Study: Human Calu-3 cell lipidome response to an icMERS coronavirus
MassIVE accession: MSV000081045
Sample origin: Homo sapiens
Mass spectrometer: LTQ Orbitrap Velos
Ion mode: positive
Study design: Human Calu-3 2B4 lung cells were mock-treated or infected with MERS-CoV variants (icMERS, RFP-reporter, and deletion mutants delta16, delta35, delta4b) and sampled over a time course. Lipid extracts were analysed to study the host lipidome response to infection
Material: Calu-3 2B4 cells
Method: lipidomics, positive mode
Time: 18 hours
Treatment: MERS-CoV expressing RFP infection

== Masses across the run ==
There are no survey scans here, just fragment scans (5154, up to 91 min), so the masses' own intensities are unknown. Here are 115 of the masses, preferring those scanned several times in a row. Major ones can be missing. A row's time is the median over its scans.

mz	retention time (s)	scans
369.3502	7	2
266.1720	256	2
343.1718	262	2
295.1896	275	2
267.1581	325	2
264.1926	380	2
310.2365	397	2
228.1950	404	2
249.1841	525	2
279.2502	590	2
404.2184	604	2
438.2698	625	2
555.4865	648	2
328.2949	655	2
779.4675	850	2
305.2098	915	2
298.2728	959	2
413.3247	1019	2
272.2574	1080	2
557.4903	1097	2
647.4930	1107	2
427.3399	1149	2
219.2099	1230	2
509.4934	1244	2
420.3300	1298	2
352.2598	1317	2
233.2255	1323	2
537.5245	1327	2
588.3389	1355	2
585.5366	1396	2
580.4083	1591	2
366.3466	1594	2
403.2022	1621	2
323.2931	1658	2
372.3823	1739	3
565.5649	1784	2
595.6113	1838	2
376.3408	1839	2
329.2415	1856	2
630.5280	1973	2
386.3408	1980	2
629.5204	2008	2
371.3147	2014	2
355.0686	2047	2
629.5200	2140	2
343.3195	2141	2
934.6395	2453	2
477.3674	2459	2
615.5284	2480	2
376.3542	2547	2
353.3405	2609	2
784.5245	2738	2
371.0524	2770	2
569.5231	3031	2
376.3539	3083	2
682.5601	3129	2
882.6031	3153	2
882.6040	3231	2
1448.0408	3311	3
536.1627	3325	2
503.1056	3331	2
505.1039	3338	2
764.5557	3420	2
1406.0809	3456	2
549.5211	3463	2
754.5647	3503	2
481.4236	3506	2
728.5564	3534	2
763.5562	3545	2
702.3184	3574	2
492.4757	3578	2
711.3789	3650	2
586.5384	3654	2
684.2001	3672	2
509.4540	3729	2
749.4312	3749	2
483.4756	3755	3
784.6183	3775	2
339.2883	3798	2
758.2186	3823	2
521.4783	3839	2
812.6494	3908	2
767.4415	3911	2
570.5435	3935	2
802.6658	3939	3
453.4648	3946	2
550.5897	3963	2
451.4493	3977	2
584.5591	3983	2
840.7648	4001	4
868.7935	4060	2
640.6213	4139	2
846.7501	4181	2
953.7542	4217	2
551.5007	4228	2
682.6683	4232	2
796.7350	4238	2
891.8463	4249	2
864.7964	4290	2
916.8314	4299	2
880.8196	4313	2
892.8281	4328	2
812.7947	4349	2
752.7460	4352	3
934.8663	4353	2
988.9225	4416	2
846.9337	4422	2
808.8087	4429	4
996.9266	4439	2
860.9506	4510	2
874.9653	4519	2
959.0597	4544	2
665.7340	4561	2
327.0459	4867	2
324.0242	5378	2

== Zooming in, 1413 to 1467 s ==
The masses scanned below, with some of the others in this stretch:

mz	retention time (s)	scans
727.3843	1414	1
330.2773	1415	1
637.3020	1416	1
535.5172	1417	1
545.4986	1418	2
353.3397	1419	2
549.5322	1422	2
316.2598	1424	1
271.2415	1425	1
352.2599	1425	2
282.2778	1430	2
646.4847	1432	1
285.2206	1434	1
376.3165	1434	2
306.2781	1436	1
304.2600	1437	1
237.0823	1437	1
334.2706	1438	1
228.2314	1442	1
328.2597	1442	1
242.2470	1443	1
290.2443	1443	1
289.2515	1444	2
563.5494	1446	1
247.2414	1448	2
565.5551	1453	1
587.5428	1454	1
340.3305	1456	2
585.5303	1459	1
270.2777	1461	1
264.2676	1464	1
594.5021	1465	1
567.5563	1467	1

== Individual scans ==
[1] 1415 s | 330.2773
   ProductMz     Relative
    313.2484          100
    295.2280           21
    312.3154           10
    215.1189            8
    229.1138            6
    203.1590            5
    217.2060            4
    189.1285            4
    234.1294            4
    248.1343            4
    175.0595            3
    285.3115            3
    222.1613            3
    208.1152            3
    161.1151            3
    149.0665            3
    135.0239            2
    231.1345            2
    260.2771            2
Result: Ion formula probably C22H36NO+.

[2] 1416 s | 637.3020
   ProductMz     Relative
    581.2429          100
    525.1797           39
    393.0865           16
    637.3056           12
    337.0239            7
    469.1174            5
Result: Candidate ion formulas, none certain: C27H50NaO15+ 0.69; C29H49O15+ 0.19; C33H49O10S+ 0.09. The first would be C27H50O15 as [M+Na]+. Under C27H50NaO15+: fragment formulas: 581.2429 C23H42NaO15+, 525.1797 C19H34NaO15+, 469.1174 C15H26NaO15+, 393.0865 C11H21O15+. Mass differences fit C4H8 to 581.2429.

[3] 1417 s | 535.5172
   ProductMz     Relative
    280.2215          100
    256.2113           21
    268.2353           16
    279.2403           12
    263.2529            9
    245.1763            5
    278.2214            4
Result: Ion formula probably C34H67N2O2+. A better scan would help confirm this. Much of the strong signal is not assigned to this ion.

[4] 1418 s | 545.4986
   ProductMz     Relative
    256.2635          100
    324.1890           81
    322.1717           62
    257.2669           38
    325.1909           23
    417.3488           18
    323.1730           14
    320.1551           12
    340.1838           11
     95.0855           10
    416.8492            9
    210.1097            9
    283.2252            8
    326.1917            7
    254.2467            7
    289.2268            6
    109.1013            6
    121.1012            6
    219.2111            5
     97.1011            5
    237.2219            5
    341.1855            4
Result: Ion formula probably C33H66N2NaO2+. Another ion of the same compound would help confirm this. Much of the strong signal is not assigned to this ion.

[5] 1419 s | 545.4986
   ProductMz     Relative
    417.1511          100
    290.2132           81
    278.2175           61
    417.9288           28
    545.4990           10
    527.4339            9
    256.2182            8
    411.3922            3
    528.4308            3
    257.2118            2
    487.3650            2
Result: Ion formula probably C33H66N2NaO2+. Another ion of the same compound would help confirm this. Much of the strong signal is not assigned to this ion.

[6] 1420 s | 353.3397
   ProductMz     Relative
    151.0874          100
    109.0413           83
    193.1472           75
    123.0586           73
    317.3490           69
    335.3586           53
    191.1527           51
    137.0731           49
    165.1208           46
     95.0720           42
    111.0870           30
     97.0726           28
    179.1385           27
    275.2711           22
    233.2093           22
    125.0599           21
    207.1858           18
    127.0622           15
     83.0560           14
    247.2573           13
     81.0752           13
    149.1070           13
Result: The ion is C23H45O2+. A better scan would help confirm this. Much of the strong signal is not assigned to this ion.

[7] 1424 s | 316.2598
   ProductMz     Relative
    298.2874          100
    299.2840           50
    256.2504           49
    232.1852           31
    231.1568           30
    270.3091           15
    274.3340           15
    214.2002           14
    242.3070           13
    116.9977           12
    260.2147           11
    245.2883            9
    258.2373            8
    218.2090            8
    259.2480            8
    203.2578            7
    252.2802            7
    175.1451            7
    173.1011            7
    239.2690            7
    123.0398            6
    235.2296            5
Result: Ion formula probably C19H35NNaO+. Another ion of the same compound would help confirm this. Much of the strong signal is not assigned to this ion.

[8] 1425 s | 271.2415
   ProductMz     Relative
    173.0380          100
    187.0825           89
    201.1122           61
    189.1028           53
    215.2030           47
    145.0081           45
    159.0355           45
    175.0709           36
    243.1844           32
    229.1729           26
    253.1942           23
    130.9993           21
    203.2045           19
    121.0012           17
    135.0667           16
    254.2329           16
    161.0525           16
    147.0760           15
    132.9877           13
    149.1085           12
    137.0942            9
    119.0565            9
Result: Not annotated.

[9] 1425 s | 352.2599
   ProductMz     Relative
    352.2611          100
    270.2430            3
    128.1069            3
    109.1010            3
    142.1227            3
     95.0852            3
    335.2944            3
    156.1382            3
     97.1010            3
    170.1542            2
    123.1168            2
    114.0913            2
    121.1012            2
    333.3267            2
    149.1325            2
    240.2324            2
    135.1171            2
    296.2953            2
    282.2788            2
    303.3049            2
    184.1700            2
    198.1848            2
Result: Small ions: 170.1542 C10H20NO+, 156.1382 C9H18NO+, 149.1325 C11H17+, 142.1227 C8H16NO+, 135.1171 C10H15+, 128.1069 C7H14NO+, 123.1168 C9H15+, 121.1012 C9H13+, 114.0913 C6H12NO+, 109.1010 C8H13+, 97.1010 C7H13+, 95.0852 C7H11+.

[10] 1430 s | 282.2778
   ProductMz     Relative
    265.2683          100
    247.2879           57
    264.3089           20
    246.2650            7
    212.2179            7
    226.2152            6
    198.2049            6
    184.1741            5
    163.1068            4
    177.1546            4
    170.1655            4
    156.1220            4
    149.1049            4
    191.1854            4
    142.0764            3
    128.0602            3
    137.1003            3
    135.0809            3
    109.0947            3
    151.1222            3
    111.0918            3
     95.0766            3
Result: Ion formula probably C18H36NO+. Much of the strong signal is not assigned to this ion.

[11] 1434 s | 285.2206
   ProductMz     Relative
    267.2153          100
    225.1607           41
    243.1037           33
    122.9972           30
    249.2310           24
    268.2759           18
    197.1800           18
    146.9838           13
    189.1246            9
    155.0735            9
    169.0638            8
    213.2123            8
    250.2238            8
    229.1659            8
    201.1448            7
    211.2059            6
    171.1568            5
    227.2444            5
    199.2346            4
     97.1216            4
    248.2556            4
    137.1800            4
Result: The ion is C20H29O+. A better scan would help confirm this. Much of the strong signal is not assigned to this ion.

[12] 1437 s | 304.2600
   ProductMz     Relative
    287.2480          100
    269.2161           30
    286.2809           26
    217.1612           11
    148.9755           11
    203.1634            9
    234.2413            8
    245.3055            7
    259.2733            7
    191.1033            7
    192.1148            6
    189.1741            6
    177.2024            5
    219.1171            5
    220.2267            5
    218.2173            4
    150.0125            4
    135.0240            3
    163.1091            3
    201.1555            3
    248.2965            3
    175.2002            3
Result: The ion is C18H35NNaO+. Another ion of the same compound would help confirm this. Much of the strong signal is not assigned to this ion.

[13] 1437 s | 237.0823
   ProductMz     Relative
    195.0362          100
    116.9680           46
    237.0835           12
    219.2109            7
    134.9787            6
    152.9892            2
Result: Reads as inorganic or metal-containing ion.

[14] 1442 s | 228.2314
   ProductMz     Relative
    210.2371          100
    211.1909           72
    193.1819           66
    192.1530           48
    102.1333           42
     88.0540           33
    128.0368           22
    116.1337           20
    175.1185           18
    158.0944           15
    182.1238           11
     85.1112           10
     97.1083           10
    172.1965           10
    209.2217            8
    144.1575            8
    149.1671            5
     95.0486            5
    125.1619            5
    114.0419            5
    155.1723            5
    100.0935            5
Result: Ion formula probably C14H30NO+. Much of the strong signal is not assigned to this ion.

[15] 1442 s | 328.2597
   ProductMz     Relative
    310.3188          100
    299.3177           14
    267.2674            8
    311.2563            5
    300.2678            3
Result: The ion is C20H35NNaO+. Another ion of the same compound would help confirm this. Much of the strong signal is not assigned to this ion.

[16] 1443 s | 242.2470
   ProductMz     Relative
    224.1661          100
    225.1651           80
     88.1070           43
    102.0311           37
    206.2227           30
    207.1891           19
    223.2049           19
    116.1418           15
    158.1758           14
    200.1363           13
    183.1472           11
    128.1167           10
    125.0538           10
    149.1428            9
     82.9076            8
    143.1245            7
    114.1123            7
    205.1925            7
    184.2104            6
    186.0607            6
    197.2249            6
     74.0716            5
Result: Ion formula probably C15H32NO+. Much of the strong signal is not assigned to this ion.

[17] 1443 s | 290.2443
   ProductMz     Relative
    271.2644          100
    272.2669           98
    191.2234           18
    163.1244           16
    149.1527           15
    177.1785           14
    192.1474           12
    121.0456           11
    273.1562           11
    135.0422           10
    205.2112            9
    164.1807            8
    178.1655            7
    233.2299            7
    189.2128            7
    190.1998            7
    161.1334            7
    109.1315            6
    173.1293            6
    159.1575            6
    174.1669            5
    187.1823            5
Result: Ion formula probably C17H33NNaO+. Another ion of the same compound would help confirm this. Much of the strong signal is not assigned to this ion.

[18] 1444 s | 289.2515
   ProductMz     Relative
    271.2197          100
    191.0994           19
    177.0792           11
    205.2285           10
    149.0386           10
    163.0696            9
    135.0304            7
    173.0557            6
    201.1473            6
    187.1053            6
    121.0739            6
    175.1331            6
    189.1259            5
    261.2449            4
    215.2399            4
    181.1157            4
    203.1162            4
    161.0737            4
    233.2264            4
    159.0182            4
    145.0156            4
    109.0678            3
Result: The ion is C20H33O+. A better scan would help confirm this. Much of the strong signal is not assigned to this ion.

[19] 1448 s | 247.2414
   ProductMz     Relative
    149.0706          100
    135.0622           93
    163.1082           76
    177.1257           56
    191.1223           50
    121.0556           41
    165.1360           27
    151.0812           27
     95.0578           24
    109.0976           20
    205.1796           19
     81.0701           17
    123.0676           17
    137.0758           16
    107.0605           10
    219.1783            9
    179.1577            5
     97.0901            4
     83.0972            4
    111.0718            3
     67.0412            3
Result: The ion is C18H31+. A better scan would help confirm this. Much of the strong signal is not assigned to this ion.

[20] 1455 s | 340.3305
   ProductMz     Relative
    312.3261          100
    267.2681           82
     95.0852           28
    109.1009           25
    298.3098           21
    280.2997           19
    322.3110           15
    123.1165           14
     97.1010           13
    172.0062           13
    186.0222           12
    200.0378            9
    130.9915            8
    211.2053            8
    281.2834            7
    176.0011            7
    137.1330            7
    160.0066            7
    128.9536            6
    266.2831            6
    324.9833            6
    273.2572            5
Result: Candidate ion formulas, none certain: C20H42N3O+ 0.42. Small ions: 137.1330 C10H17+, 123.1165 C9H15+, 109.1009 C8H13+, 97.1010 C7H13+, 95.0852 C7H11+.

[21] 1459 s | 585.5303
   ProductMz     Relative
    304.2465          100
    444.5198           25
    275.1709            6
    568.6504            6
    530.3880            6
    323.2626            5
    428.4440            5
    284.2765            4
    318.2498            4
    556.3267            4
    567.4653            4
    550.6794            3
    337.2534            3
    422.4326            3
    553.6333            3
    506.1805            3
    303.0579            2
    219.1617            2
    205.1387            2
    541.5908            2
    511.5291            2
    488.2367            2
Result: The ion is C36H70N2NaO2+. Another ion of the same compound would help confirm this.

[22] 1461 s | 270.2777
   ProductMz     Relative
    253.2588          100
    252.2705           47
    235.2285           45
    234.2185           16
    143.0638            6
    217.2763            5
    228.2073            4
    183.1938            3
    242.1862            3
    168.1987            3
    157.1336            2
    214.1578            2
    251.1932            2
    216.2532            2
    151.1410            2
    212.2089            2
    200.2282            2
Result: Ion formula probably C17H36NO+. Much of the strong signal is not assigned to this ion.

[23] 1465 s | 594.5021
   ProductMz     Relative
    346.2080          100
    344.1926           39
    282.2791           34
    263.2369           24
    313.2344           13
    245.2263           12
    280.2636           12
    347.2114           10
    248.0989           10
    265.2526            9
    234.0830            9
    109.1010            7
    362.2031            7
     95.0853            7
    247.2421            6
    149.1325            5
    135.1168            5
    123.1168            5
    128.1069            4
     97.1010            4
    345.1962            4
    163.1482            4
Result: Small ions: 149.1325 C11H17+, 135.1168 C10H15+, 109.1010 C8H13+, 95.0853 C7H11+.

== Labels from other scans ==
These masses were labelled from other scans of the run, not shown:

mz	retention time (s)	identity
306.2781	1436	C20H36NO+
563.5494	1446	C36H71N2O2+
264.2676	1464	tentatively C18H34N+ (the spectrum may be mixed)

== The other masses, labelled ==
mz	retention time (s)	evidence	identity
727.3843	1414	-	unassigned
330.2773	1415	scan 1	tentatively C22H36NO+
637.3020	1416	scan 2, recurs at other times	unassigned (perhaps background, or a peak's tail)
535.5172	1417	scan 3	tentatively C34H67N2O2+ (the spectrum may be mixed)
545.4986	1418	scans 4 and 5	tentatively C33H66N2NaO2+ (the spectrum may be mixed)
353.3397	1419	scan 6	probably C23H45O2+ (the spectrum may be mixed)
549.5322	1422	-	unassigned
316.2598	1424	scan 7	tentatively C19H35NNaO+ (the spectrum may be mixed)
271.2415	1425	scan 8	unassigned
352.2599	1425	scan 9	unassigned
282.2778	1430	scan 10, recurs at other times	tentatively C18H36NO+ (the spectrum may be mixed) (perhaps background, or a peak's tail)
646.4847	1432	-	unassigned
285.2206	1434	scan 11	probably C20H29O+ (the spectrum may be mixed)
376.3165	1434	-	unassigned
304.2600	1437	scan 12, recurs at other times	probably C18H35NNaO+ (the spectrum may be mixed) (perhaps background, or a peak's tail)
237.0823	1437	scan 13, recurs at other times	probably an inorganic or metal-containing ion (perhaps background, or a peak's tail)
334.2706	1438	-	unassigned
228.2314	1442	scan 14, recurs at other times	tentatively C14H30NO+ (the spectrum may be mixed) (perhaps background, or a peak's tail)
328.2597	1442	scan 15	probably C20H35NNaO+ (the spectrum may be mixed)
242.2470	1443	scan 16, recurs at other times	tentatively C15H32NO+ (the spectrum may be mixed) (perhaps background, or a peak's tail)
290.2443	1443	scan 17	tentatively C17H33NNaO+ (the spectrum may be mixed)
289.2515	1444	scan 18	probably C20H33O+ (the spectrum may be mixed)
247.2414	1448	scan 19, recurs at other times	probably C18H31+ (the spectrum may be mixed) (perhaps background, or a peak's tail)
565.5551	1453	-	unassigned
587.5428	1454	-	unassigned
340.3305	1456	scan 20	unassigned
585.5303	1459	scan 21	probably C36H70N2NaO2+
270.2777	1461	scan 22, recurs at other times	tentatively C17H36NO+ (the spectrum may be mixed) (perhaps background, or a peak's tail)
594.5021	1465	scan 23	unassigned
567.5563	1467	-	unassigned